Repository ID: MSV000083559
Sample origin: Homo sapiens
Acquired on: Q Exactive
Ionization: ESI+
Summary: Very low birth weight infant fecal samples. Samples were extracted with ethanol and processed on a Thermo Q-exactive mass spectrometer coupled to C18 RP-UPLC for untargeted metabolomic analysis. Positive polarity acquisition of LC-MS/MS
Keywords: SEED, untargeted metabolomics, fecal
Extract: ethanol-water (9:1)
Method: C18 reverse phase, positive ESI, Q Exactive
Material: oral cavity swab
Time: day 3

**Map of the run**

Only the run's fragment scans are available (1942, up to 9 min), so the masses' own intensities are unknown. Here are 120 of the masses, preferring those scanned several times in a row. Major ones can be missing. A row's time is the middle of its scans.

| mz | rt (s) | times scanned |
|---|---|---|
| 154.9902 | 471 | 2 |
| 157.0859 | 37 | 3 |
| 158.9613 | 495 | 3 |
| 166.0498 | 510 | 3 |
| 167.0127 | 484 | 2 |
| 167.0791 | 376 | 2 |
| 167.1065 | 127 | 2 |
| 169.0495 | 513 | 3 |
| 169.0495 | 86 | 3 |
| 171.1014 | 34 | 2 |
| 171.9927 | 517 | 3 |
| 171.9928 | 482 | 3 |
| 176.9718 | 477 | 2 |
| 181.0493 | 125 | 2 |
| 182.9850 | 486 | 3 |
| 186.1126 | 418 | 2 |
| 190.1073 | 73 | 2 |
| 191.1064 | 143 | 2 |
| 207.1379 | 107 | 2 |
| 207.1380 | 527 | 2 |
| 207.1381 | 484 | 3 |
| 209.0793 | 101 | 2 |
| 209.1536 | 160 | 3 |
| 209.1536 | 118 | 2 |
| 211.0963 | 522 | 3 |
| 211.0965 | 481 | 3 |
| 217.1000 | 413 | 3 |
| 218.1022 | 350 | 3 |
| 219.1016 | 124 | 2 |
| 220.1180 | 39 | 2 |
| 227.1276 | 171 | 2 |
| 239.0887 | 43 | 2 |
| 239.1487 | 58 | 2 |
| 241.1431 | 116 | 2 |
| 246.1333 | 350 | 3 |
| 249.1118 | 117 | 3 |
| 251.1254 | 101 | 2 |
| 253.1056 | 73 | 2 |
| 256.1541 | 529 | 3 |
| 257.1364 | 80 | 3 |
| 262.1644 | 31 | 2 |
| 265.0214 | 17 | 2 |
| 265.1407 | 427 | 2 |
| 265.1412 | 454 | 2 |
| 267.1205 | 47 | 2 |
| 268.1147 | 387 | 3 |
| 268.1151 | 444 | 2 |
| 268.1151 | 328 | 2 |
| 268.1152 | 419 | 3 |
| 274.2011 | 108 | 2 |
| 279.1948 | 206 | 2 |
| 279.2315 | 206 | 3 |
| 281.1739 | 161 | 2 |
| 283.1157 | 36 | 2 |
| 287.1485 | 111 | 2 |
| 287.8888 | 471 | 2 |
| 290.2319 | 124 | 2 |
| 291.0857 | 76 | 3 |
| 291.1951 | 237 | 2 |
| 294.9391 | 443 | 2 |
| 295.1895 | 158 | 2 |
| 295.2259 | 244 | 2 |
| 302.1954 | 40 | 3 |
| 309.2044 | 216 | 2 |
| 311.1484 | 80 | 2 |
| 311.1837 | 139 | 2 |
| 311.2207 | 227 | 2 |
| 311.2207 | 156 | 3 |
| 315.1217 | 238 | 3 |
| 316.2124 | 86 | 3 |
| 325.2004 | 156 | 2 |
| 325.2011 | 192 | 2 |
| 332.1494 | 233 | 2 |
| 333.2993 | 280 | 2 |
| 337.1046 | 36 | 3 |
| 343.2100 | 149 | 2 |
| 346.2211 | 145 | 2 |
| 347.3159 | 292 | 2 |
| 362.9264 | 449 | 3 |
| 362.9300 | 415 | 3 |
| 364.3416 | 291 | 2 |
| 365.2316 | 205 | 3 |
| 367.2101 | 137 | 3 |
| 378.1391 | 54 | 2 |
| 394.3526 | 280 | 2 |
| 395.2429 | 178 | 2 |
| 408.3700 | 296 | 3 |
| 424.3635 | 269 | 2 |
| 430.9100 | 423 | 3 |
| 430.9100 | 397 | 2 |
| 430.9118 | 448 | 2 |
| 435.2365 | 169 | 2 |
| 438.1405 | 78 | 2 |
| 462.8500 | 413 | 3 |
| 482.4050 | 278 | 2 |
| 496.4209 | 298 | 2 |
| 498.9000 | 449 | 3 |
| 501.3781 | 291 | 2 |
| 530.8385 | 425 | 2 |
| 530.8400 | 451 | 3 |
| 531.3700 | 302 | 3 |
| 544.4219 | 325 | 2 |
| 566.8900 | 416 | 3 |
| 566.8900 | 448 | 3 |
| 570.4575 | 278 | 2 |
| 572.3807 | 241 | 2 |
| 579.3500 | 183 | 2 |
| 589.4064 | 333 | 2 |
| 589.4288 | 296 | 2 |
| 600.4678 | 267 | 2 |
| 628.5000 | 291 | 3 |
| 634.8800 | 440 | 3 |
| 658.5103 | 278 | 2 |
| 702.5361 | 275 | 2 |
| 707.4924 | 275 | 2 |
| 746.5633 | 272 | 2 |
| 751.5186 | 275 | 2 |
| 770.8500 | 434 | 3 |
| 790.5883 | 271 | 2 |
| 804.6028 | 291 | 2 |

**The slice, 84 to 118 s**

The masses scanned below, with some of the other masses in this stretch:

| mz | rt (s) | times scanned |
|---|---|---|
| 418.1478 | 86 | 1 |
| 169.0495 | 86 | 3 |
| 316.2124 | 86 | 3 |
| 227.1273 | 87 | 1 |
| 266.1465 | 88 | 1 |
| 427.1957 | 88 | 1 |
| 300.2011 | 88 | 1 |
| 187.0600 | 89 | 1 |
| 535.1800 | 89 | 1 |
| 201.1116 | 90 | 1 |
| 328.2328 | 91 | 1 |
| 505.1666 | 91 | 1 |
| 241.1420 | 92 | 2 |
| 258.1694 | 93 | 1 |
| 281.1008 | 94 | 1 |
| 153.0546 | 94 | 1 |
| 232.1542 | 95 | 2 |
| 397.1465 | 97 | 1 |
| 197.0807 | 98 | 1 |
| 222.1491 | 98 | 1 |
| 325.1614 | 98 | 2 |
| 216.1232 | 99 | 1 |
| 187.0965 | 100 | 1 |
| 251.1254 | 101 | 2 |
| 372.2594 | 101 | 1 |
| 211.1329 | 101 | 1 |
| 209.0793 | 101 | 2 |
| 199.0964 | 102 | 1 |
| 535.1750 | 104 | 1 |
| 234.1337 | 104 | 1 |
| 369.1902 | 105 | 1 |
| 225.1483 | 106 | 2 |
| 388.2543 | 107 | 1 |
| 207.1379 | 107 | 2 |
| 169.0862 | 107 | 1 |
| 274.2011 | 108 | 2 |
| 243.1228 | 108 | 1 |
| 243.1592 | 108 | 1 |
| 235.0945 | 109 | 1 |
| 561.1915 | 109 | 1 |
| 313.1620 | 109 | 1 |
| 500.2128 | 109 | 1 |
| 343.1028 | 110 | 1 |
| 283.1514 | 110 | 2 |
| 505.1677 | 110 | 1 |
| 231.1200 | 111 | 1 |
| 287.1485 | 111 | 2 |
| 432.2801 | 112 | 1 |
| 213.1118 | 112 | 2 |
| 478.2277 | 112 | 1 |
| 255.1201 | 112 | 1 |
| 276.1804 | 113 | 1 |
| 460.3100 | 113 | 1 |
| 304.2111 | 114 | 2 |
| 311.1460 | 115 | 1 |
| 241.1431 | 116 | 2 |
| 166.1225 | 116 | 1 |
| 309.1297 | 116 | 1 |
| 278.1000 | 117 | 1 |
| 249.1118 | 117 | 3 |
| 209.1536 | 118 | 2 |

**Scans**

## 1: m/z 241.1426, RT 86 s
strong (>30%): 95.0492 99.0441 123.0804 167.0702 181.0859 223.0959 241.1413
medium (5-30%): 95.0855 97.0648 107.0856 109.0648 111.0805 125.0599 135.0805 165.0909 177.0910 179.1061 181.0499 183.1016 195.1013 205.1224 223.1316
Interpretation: Losses from the precursor: H2O to 223.1316, 2 H2O to 205.1224, C2H6O to 195.1013, C6H10O4 to 95.0855. Fragments with one fitting formula: 125.0599 C7H9O2+, 111.0805 C7H11O+, 109.0648 C7H9O+, 107.0856 C8H11+, 99.0441 C5H7O2+, 97.0648 C6H9O+, 95.0855 C7H11+, 95.0492 C6H7O+.

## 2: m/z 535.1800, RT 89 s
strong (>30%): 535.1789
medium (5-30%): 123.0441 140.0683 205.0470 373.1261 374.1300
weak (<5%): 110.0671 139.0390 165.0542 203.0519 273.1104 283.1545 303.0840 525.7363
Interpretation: Ion formula C24H32NaO12+; adduct and structure open. This scan alone may not settle the call. (p = 0.92).
Fragment ions: 123.0441: C7H7O2+; 139.0390: C7H7O3+; 165.0542: C9H9O3+; 203.0519: C6H12NaO6+; 205.0470: C9H10NaO4+; 273.1104: C14H18NaO4+; 283.1545: C15H23O5+; 303.0840: C14H16NaO6+; 373.1261: C18H22NaO7+ (C6H10O5 lost); 535.1789: C24H32NaO12+ precursor

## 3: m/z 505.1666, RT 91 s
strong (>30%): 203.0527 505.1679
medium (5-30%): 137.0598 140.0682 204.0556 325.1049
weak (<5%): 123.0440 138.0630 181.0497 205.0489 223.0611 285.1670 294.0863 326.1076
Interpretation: C23H30O11, [M+Na]+: Hovetrichoside A or an isomer (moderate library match). COc1cc(C(CO)C(OC2OC(CO)C(O)C(O)C2O)c2ccc(O)c(OC)c2)ccc1O. Compound class: Phenylpropanoids and polyketides / Stilbenes.
Fragment ions: 137.0598: C8H9O2+; 203.0527: C6H12NaO6+; 325.1049: C17H18NaO5+ (C6H12O6 lost); 505.1679: C23H30NaO11+ precursor

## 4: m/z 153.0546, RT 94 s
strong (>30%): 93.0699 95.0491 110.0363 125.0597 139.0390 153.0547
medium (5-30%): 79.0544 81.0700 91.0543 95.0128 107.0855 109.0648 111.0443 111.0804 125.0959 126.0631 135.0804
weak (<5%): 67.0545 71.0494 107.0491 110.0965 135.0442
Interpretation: Ion formula C8H9O3+; adduct and structure open. May be an in-source fragment. (p = 1.00).
Fragment ions: 67.0545: C5H7+ (C3H2O3 lost); 71.0494: C4H7O+ (C4H2O2 lost); 79.0544: C6H7+ (C2H2O3 lost); 81.0700: C6H9+ (C2O3 lost); 91.0543: C7H7+ (CH2O3 lost); 95.0128: C5H3O2+ (C3H6O lost); 95.0491: C6H7O+ (C2H2O2 lost); 109.0648: C7H9O+ (CO2 lost); 110.0363: C6H6O2+•; 111.0443: C6H7O2+ (C2H2O lost); 125.0597: C7H9O2+ (CO lost); 139.0390: C7H7O3+ (CH2 lost); 153.0547: C8H9O3+ precursor

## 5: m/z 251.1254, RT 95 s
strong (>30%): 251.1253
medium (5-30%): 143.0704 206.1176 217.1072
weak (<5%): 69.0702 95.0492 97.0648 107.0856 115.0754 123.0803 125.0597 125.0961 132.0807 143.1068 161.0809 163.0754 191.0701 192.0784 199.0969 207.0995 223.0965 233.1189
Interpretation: Tentative composition C12H20NaO4+.

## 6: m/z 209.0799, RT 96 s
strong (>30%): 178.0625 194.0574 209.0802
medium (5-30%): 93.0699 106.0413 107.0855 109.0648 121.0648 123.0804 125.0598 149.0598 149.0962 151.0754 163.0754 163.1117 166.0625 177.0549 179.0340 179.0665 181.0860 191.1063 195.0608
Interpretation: Tentative composition C11H13O4+. (p = 0.88).
Fragment ions: 93.0699: C7H9+ (C4H4O4 lost); 107.0855: C8H11+ (C3H2O4 lost); 109.0648: C7H9O+ (C4H4O3 lost); 121.0648: C8H9O+ (C3H4O3 lost); 125.0598: C7H9O2+ (C4H4O2 lost); 149.0598: C9H9O2+ (C2H4O2 lost); 151.0754: C9H11O2+ (C2H2O2 lost); 163.0754: C10H11O2+ (CH2O2 lost); 166.0625: C9H10O3+•; 177.0549: C10H9O3+ (CH4O lost); 178.0625: C10H10O3+•; 179.0340: C9H7O4+ (C2H6 lost); 181.0860: C10H13O3+ (CO lost); 194.0574: C10H10O4+•; 209.0802: C11H13O4+ precursor

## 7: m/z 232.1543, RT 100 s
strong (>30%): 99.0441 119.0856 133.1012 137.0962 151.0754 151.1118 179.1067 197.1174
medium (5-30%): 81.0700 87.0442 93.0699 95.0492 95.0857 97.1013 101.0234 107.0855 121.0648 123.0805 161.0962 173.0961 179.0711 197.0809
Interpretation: Ion C11H22NO4+, likely [M+NH4]+ of C11H18O4; structure open. (p = 0.99).
Fragment ions: 81.0700: C6H9+ (C5H13NO4 lost); 87.0442: C4H7O2+ (C7H15NO2 lost); 93.0699: C7H9+; 95.0492: C6H7O+; 95.0857: C7H11+ (C4H11NO4 lost); 97.1013: C7H13+ (C4H9NO4 lost); 99.0441: C5H7O2+ (C6H15NO2 lost); 101.0234: C4H5O3+ (C7H17NO lost); 107.0855: C8H11+; 119.0856: C9H11+; 121.0648: C8H9O+; 133.1012: C10H13+; 137.0962: C9H13O+; 151.0754: C9H11O2+; 151.1118: C10H15O+; 161.0962: C11H13O+; 179.1067: C11H15O2+ (2 H2O + NH3 lost); 197.1174: C11H17O3+ (H2O + NH3 lost)

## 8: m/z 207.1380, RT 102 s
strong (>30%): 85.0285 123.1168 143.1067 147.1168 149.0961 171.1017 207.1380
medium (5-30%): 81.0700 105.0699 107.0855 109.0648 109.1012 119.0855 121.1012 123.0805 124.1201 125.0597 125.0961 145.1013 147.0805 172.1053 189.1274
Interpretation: Ion formula C13H19O2+; adduct and structure open. (p = 1.00).
Fragment ions: 81.0700: C6H9+ (C7H10O2 lost); 85.0285: C4H5O2+ (C9H14 lost); 105.0699: C8H9+ (C5H10O2 lost); 107.0855: C8H11+ (C5H8O2 lost); 109.0648: C7H9O+ (C6H10O lost); 109.1012: C8H13+ (C5H6O2 lost); 119.0855: C9H11+ (C4H8O2 lost); 123.1168: C9H15+ (C4H4O2 lost); 125.0597: C7H9O2+ (C6H10 lost); 143.1067: C8H15O2+ (C5H4 lost); 145.1013: C11H13+ (C2H6O2 lost); 147.0805: C10H11O+ (C3H8O lost); 147.1168: C11H15+ (C2H4O2 lost); 149.0961: C10H13O+ (C3H6O lost); 189.1274: C13H17O+ (H2O lost); 207.1380: C13H19O2+ precursor

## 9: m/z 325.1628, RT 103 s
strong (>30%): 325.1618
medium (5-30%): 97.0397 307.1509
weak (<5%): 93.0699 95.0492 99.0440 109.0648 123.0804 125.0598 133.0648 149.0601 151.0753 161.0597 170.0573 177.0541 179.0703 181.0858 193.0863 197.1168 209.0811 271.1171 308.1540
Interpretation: Tentative composition C15H26NaO6+. This scan alone may not settle the call. (p = 0.78).
Fragment ions: 93.0699: C7H9+; 95.0492: C6H7O+; 109.0648: C7H9O+; 125.0598: C7H9O2+; 133.0648: C9H9O+; 149.0601: C9H9O2+; 151.0753: C9H11O2+; 161.0597: C10H9O2+; 170.0573: C8H10O4+•; 177.0541: C10H9O3+; 181.0858: C10H13O3+; 197.1168: C11H17O3+ (C4H9NaO3 lost); 307.1509: C15H24NaO5+ (H2O lost); 325.1618: C15H26NaO6+ precursor

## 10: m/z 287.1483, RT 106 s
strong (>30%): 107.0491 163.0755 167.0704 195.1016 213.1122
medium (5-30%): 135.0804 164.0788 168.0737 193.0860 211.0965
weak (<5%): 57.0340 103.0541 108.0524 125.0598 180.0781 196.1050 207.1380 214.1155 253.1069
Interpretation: Ion C14H23O6+, likely [M+H]+ of C14H22O6; structure open. (p = 0.87).
Fragment ions: 107.0491: C7H7O+ (C7H16O5 lost); 167.0704: C9H11O3+ (C5H12O3 lost); 193.0860: C11H13O3+; 195.1016: C11H15O3+ (C3H8O3 lost); 211.0965: C11H15O4+ (C3H8O2 lost); 213.1122: C11H17O4+ (C3H6O2 lost)
Candidates for C14H22O6 [M+H]+, with the chance of each: COc1cc(CCCO)cc(OC)c1OC(CO)CO: 14%; something else: 86%

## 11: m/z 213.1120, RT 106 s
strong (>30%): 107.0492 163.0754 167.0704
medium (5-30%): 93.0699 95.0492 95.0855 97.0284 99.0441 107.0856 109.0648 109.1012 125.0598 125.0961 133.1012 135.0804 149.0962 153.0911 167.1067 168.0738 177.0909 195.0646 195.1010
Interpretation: Ion formula C11H17O4+; adduct and structure open. This scan alone may not settle the call. (p = 0.97).
Fragment ions: 93.0699: C7H9+ (C4H8O4 lost); 95.0492: C6H7O+ (C5H10O3 lost); 95.0855: C7H11+ (C4H6O4 lost); 97.0284: C5H5O2+ (C6H12O2 lost); 99.0441: C5H7O2+ (C6H10O2 lost); 107.0492: C7H7O+ (C4H10O3 lost); 107.0856: C8H11+ (C3H6O4 lost); 109.0648: C7H9O+ (C4H8O3 lost); 109.1012: C8H13+ (C3H4O4 lost); 125.0598: C7H9O2+ (C4H8O2 lost); 133.1012: C10H13+ (CH4O4 lost); 149.0962: C10H13O+ (CH2O2 + H2O lost); 153.0911: C9H13O2+ (C2H4O2 lost); 163.0754: C10H11O2+; 167.0704: C9H11O3+ (C2H6O lost); 167.1067: C10H15O2+ (CH2O2 lost); 177.0909: C11H13O2+ (2 H2O lost); 195.1010: C11H15O3+ (H2O lost)

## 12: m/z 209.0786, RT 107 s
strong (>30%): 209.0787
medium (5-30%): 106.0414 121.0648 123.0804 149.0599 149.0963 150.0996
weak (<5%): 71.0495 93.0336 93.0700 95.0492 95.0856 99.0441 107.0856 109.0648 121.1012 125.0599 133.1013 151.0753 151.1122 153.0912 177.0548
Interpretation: Ion C9H14NaO4+, likely [M+Na]+ of C9H14O4; structure open. This ion alone may not settle the call. (p = 0.84).
Fragment ions: 71.0495: C4H7O+ (C5H7NaO3 lost); 93.0336: C6H5O+; 93.0700: C7H9+ (C2H5NaO4 lost); 95.0492: C6H7O+ (C3H7NaO3 lost); 95.0856: C7H11+ (C2H3NaO4 lost); 99.0441: C5H7O2+ (C4H7NaO2 lost); 106.0414: C7H6O+•; 107.0856: C8H11+ (CH3NaO4 lost); 109.0648: C7H9O+ (C2H5NaO3 lost); 121.0648: C8H9O+; 125.0599: C7H9O2+ (C2H5NaO2 lost); 149.0599: C9H9O2+; 151.0753: C9H11O2+; 209.0787: C9H14NaO4+ precursor

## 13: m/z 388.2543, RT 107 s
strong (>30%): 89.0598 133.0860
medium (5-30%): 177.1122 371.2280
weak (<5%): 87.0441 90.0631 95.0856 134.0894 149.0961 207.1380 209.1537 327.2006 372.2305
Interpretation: Likely Octaethylene glycol, OCCOCCOCCOCCOCCOCCOCCOCCO (C16H34O9, [M+NH4]+). (p = 0.89). Likely class: Organooxygen compounds.
Fragment ions: 89.0598: C4H9O2+ (*CCOCCO); 95.0856: C7H11+; 133.0860: C6H13O3+ (*CCOCCOCCO); 177.1122: C8H17O4+ (*CCOCCOCCOCCO); 371.2280: C16H35O9+ (NH3 lost)
Candidates for C16H34O9 [M+NH4]+, with the chance of each: Octaethylene glycol, OCCOCCOCCOCCOCCOCCOCCOCCO: 89%; something else: 11%

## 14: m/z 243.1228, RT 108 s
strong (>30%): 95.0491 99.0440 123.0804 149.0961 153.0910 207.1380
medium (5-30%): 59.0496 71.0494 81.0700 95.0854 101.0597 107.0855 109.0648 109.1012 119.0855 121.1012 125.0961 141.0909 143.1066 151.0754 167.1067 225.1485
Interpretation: Ion C12H19O5+, likely [M+H]+ of C12H18O5; structure open. (p = 0.86).
Fragment ions: 59.0496: C3H7O+ (C9H12O4 lost); 71.0494: C4H7O+ (C8H12O4 lost); 81.0700: C6H9+ (C6H10O5 lost); 95.0491: C6H7O+ (C6H12O4 lost); 95.0854: C7H11+ (C5H8O5 lost); 99.0440: C5H7O2+ (C7H12O3 lost); 101.0597: C5H9O2+ (C7H10O3 lost); 107.0855: C8H11+ (C4H8O5 lost); 109.0648: C7H9O+ (C5H10O4 lost); 109.1012: C8H13+ (C4H6O5 lost); 119.0855: C9H11+ (C3H8O5 lost); 141.0909: C8H13O2+ (C4H6O3 lost); 143.1066: C8H15O2+ (C4H4O3 lost); 149.0961: C10H13O+ (C2H6O4 lost); 151.0754: C9H11O2+ (C3H8O3 lost); 153.0910: C9H13O2+ (C3H6O3 lost); 167.1067: C10H15O2+ (C2H4O3 lost)

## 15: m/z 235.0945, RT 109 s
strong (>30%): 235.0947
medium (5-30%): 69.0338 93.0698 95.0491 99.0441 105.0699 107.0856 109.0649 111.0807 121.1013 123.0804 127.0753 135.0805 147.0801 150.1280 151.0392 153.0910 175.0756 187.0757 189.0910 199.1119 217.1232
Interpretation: Ion formula C11H16NaO4+; adduct and structure open. This ion alone may not settle the call. (p = 0.98).
Fragment ions: 69.0338: C4H5O+ (C7H11NaO3 lost); 93.0698: C7H9+ (C4H7NaO4 lost); 95.0491: C6H7O+ (C5H9NaO3 lost); 99.0441: C5H7O2+ (C6H9NaO2 lost); 105.0699: C8H9+ (C3H7NaO4 lost); 107.0856: C8H11+ (C3H5NaO4 lost); 109.0649: C7H9O+ (C4H7NaO3 lost); 111.0807: C7H11O+ (C4H5NaO3 lost); 127.0753: C7H11O2+ (C4H5NaO2 lost); 147.0801: C10H11O+; 151.0392: C8H7O3+; 153.0910: C9H13O2+ (C2H3NaO2 lost); 175.0756: C11H11O2+; 235.0947: C11H16NaO4+ precursor

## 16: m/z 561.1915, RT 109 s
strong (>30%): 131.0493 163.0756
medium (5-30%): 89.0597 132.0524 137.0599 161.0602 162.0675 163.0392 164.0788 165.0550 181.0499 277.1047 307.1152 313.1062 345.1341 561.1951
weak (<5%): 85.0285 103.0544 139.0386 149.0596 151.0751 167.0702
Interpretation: Tentative composition C26H34NaO12+. This scan alone may not settle the call. (p = 0.67).
Fragment ions: 89.0597: C4H9O2+; 131.0493: C9H7O+; 137.0599: C8H9O2+; 161.0602: C10H9O2+; 162.0675: C10H10O2+•; 163.0392: C9H7O3+; 163.0756: C10H11O2+; 165.0550: C9H9O3+; 181.0499: C9H9O4+; 277.1047: C13H18NaO5+; 307.1152: C14H20NaO6+; 345.1341: C19H21O6+; 561.1951: C26H34NaO12+ precursor

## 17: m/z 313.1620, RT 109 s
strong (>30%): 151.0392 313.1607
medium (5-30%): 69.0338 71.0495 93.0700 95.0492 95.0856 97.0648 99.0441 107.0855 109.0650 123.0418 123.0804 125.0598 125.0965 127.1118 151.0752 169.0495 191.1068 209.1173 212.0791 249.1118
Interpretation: Ion C14H26NaO6+, likely [M+Na]+ of C14H26O6; structure open. (p = 0.82).
Fragment ions: 69.0338: C4H5O+; 71.0495: C4H7O+; 93.0700: C7H9+; 95.0492: C6H7O+; 95.0856: C7H11+; 97.0648: C6H9O+; 99.0441: C5H7O2+; 107.0855: C8H11+; 109.0650: C7H9O+; 123.0418: C5H8NaO2+ (C9H18O4 lost); 125.0598: C7H9O2+; 127.1118: C8H15O+ (C6H11NaO5 lost); 151.0392: C8H7O3+; 151.0752: C9H11O2+; 169.0495: C8H9O4+; 191.1068: C12H15O2+; 209.1173: C12H17O3+; 313.1607: C14H26NaO6+ precursor

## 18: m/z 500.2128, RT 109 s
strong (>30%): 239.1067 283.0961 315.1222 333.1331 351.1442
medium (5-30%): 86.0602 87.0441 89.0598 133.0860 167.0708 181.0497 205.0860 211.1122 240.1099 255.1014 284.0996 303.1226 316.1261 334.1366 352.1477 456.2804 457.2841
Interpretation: Ion C23H34NO11+, likely [M+NH4]+ of C23H30O11; structure open. (p = 0.95).
Fragment ions: 87.0441: C4H7O2+; 89.0598: C4H9O2+; 133.0860: C6H13O3+; 167.0708: C9H11O3+; 181.0497: C9H9O4+; 205.0860: C12H13O3+; 211.1122: C15H15O+; 239.1067: C16H15O2+; 255.1014: C16H15O3+; 303.1226: C17H19O5+ (C6H15NO6 lost); 333.1331: C18H21O6+ (C5H13NO5 lost); 351.1442: C18H23O7+ (C5H11NO4 lost)

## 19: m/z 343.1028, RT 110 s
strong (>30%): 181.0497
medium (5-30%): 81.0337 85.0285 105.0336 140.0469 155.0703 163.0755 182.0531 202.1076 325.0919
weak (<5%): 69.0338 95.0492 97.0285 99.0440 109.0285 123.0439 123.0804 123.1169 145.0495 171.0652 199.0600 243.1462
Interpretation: [M+H-H2O]+ of C15H20O10; a weak lead is COc1cc(C(=O)OCC2OC(O)C(O)C(O)C2O)cc(OC)c1O or something close to it. (p = 0.53). Likely class: Tannins.
Fragment ions: 81.0337: C5H5O+; 85.0285: C4H5O2+; 95.0492: C6H7O+; 99.0440: C5H7O2+; 105.0336: C7H5O+; 109.0285: C6H5O2+; 155.0703: C8H11O3+ (C7H8O6 lost); 163.0755: C10H11O2+ (C5H8O7 lost); 181.0497: C9H9O4+ (C6H10O5 lost); 325.0919: C15H17O8+ (H2O lost)

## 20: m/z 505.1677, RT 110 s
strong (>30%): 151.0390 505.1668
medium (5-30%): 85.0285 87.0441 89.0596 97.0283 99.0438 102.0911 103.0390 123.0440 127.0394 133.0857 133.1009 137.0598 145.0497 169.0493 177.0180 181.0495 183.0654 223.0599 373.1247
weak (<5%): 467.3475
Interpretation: Comes out with scan 18, and together they fit one molecule, C23H30O11, as [M+NH4]+ there and [M+Na]+ here. [M+Na]+ of C23H30O11; probably Hovetrichoside A, COc1cc(C(CO)C(OC2OC(CO)C(O)C(O)C2O)c2ccc(O)c(OC)c2)ccc1O or a near isomer. This scan alone may not settle the call. (p = 0.71).
Fragment ions: 85.0285: C4H5O2+; 87.0441: C4H7O2+; 89.0596: C4H9O2+; 97.0283: C5H5O2+; 99.0438: C5H7O2+; 103.0390: C4H7O3+; 123.0440: C7H7O2+; 127.0394: C6H7O3+; 133.0857: C6H13O3+; 133.1009: C10H13+; 137.0598: C8H9O2+; 145.0497: C6H9O4+; 151.0390: C8H7O3+; 169.0493: C8H9O4+; 177.0180: C9H5O4+; 181.0495: C9H9O4+; 183.0654: C9H11O4+; 223.0599: C11H11O5+; 373.1247: C18H22NaO7+ (C5H8O4 lost); 505.1668: C23H30NaO11+ precursor

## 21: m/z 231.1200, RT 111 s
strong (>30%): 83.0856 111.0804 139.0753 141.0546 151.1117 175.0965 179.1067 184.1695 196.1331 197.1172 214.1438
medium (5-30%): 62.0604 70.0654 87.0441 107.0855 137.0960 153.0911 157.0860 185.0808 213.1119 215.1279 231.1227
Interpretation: Fragments with one fitting formula: 157.0860 C8H13O3+, 107.0855 C8H11+, 70.0654 C4H8N+, 62.0604 C2H8NO+. Possible markers: 70.0654 (proline immonium).

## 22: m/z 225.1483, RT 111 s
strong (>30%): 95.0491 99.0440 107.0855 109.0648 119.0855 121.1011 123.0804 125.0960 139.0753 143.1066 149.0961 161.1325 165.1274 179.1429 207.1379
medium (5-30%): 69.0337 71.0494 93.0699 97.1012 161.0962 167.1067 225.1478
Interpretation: Ion C13H21O3+, likely [M+H]+ of C13H20O3; structure open. (p = 0.90).
Fragment ions: 69.0337: C4H5O+ (C9H16O2 lost); 71.0494: C4H7O+ (C9H14O2 lost); 93.0699: C7H9+ (C6H12O3 lost); 95.0491: C6H7O+ (C7H14O2 lost); 97.1012: C7H13+ (C6H8O3 lost); 99.0440: C5H7O2+ (C8H14O lost); 107.0855: C8H11+ (C5H10O3 lost); 109.0648: C7H9O+ (C6H12O2 lost); 119.0855: C9H11+ (C4H10O3 lost); 139.0753: C8H11O2+ (C5H10O lost); 143.1066: C8H15O2+ (C5H6O lost); 149.0961: C10H13O+ (C3H8O2 lost); 161.0962: C11H13O+; 161.1325: C12H17+ (CH2O2 + H2O lost); 165.1274: C11H17O+ (C2H4O2 lost); 167.1067: C10H15O2+ (C3H6O lost); 179.1429: C12H19O+ (CH2O2 lost); 207.1379: C13H19O2+ (H2O lost); 225.1478: C13H21O3+ precursor

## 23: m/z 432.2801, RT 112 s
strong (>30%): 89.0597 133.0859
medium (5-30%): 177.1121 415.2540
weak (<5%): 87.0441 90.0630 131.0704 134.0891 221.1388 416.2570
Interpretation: Likely Nonaethylene glycol, OCCOCCOCCOCCOCCOCCOCCOCCOCCO (C18H38O10, [M+NH4]+). (p = 0.88). Likely class: Organooxygen compounds.
Fragment ions: 87.0441: C4H7O2+; 89.0597: C4H9O2+ (*CCOCCO); 133.0859: C6H13O3+ (*CCOCCOCCO); 177.1121: C8H17O4+ (*CCOCCOCCOCCO); 415.2540: C18H39O10+ (NH3 lost)
Candidates for C18H38O10 [M+NH4]+, with the chance of each: Nonaethylene glycol, OCCOCCOCCOCCOCCOCCOCCOCCOCCO: 88%; something else: 12%

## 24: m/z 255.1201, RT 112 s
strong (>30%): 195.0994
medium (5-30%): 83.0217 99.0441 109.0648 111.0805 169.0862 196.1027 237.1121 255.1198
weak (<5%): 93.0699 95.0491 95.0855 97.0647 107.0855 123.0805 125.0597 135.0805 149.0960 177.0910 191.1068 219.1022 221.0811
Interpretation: Tentative composition C11H20NaO5+. (p = 0.74).
Fragment ions: 95.0491: C6H7O+; 99.0441: C5H7O2+ (C6H13NaO3 lost); 107.0855: C8H11+; 109.0648: C7H9O+; 111.0805: C7H11O+ (C4H9NaO4 lost); 125.0597: C7H9O2+; 149.0960: C10H13O+; 169.0862: C9H13O3+; 195.0994: C9H16NaO3+ (C2H4O2 lost); 255.1198: C11H20NaO5+ precursor

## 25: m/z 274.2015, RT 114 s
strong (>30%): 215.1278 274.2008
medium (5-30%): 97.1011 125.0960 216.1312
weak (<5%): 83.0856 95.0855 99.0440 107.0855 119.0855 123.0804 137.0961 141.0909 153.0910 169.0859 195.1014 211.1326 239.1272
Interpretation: Ion C14H28NO4+, likely [M]+ of C14H28NO4; structure open. (p = 0.85).
Fragment ions: 97.1011: C7H13+ (C7H15NO4 lost); 215.1278: C11H19O4+ (C3H9N lost); 274.2008: C14H28NO4+ precursor
Candidates for C14H28NO4 [M]+, with the chance of each: 2-(8-carboxyoctanoyloxy)ethyl-trimethylazanium, C[N+](C)(C)CCOC(=O)CCCCCCCC(=O)O (in silico): 11%; something else: 89%

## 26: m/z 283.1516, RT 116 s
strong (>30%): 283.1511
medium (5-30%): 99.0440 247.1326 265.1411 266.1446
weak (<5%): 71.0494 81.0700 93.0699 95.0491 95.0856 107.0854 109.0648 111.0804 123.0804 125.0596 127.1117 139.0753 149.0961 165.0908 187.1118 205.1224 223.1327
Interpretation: Ion C13H24NaO5+, likely [M+Na]+ of C13H24O5; structure open. This scan alone may not settle the call. (p = 0.78).
Fragment ions: 71.0494: C4H7O+; 81.0700: C6H9+; 93.0699: C7H9+; 95.0491: C6H7O+; 95.0856: C7H11+ (C6H13NaO5 lost); 99.0440: C5H7O2+ (C8H17NaO3 lost); 107.0854: C8H11+; 109.0648: C7H9O+; 111.0804: C7H11O+ (C6H13NaO4 lost); 125.0596: C7H9O2+; 127.1117: C8H15O+ (C5H9NaO4 lost); 139.0753: C8H11O2+; 149.0961: C10H13O+; 165.0908: C10H13O2+; 187.1118: C13H15O+; 205.1224: C13H17O2+; 223.1327: C13H19O3+; 265.1411: C13H22NaO4+ (H2O lost); 283.1511: C13H24NaO5+ precursor

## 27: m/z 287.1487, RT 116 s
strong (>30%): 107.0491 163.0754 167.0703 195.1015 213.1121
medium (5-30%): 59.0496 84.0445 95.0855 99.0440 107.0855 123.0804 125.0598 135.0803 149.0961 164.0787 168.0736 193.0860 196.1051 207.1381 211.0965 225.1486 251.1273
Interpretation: Ion C14H23O6+, likely [M+H]+ of C14H22O6; structure open. (p = 0.84).
Fragment ions: 59.0496: C3H7O+; 95.0855: C7H11+ (C7H12O6 lost); 99.0440: C5H7O2+ (C9H16O4 lost); 107.0491: C7H7O+ (C7H16O5 lost); 107.0855: C8H11+ (C6H12O6 lost); 125.0598: C7H9O2+ (C7H14O4 lost); 149.0961: C10H13O+ (C4H10O5 lost); 167.0703: C9H11O3+ (C5H12O3 lost); 193.0860: C11H13O3+; 195.1015: C11H15O3+ (C3H8O3 lost); 207.1381: C13H19O2+ (CH4O4 lost); 211.0965: C11H15O4+ (C3H8O2 lost); 213.1121: C11H17O4+ (C3H6O2 lost); 225.1486: C13H21O3+ (CH2O3 lost); 251.1273: C14H19O4+ (2 H2O lost)
Candidates for C14H22O6 [M+H]+, with the chance of each: COc1cc(CCCO)cc(OC)c1OC(CO)CO: 13%; something else: 87%

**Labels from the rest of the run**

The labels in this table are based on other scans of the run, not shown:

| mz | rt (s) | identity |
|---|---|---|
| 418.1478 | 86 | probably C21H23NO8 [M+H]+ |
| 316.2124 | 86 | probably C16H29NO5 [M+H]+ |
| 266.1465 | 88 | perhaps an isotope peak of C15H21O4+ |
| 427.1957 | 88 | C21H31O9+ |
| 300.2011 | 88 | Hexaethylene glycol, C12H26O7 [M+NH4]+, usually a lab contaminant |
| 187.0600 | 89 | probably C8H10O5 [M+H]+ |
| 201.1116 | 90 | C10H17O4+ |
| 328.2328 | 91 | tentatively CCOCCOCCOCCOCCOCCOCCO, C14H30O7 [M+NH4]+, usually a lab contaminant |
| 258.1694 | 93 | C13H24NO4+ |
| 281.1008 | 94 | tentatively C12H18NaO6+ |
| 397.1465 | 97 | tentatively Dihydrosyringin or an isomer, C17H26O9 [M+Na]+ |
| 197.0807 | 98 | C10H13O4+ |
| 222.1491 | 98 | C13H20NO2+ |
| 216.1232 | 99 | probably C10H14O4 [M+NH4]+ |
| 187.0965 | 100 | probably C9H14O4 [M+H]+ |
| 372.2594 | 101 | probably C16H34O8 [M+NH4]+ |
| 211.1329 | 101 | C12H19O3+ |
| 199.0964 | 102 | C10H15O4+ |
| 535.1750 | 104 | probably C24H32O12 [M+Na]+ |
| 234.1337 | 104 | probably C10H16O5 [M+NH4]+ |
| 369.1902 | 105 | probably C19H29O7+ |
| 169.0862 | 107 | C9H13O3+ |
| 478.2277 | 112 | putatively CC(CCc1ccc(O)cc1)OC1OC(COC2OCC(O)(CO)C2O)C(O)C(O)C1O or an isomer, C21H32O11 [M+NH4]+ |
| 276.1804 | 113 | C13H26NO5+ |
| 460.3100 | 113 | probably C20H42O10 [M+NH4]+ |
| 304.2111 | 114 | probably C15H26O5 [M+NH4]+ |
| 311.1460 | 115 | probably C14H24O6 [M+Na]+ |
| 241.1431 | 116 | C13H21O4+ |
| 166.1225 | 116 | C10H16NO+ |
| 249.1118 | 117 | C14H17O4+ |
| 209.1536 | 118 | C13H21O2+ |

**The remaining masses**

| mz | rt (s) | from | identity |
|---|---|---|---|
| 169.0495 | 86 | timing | probably [M+H-H2O]+ of the molecule that gives 187.0600 (C8H10O5) |
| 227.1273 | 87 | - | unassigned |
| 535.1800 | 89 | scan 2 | probably C24H32NaO12+ |
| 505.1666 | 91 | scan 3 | tentatively Hovetrichoside A or an isomer, C23H30O11 [M+Na]+ |
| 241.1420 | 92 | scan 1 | unassigned |
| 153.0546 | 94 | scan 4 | C8H9O3+ |
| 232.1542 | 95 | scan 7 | probably C11H18O4 [M+NH4]+ |
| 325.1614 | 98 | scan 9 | tentatively C15H26NaO6+ |
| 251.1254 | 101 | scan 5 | tentatively C12H20NaO4+ |
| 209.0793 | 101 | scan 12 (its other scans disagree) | probably C9H14O4 [M+Na]+ |
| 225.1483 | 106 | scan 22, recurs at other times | probably C13H20O3 [M+H]+ (perhaps background, or a peak's tail) |
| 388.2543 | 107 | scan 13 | likely Octaethylene glycol, C16H34O9 [M+NH4]+, usually a lab contaminant |
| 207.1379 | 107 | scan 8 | C13H19O2+ |
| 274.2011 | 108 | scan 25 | probably C14H28NO4 [M]+ |
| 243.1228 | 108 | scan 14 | probably C12H18O5 [M+H]+ |
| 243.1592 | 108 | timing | probably [M+H-H2O]+ of the molecule that gives 283.1514 (C13H24O5) |
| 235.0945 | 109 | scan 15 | probably C11H16NaO4+ |
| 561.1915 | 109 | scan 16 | tentatively C26H34NaO12+ |
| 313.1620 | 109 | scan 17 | probably C14H26O6 [M+Na]+ |
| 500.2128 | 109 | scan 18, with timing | probably [M+NH4]+ of the molecule that gives 505.1677 (likely Hovetrichoside A or an isomer) |
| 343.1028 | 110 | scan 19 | tentatively COc1cc(C(=O)OCC2OC(O)C(O)C(O)C2O)cc(OC)c1O or an isomer, C15H20O10 [M+H-H2O]+ |
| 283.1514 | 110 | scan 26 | probably C13H24O5 [M+Na]+ |
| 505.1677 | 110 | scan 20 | likely Hovetrichoside A or an isomer, C23H30O11 [M+Na]+ |
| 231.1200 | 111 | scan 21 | unassigned |
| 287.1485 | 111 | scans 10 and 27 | probably C14H22O6 [M+H]+ |
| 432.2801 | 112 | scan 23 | likely Nonaethylene glycol, C18H38O10 [M+NH4]+, usually a lab contaminant |
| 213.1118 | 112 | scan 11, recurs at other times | probably C11H17O4+ (perhaps background, or a peak's tail) |
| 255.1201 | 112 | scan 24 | tentatively C11H20NaO5+ |
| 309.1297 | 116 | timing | probably [M+Na]+ of the molecule that gives 287.1485 (C14H22O6) |
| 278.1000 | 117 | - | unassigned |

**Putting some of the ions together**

- At 89 s, 2 masses probably come from one molecule, C8H10O5: 187.0600 [M+H]+ and 169.0495 [M+H-H2O]+.
- At 110 s, 2 masses probably come from one molecule, C13H24O5: 283.1514 [M+Na]+ and 243.1592 [M+H-H2O]+.
- At 110 s, 2 masses probably come from one molecule, likely Hovetrichoside A or an isomer (C23H30O11): 505.1677 [M+Na]+ and 500.2128 [M+NH4]+.
- At 111 s, 2 masses probably come from one molecule, C14H22O6: 287.1485 [M+H]+ and 309.1297 [M+Na]+.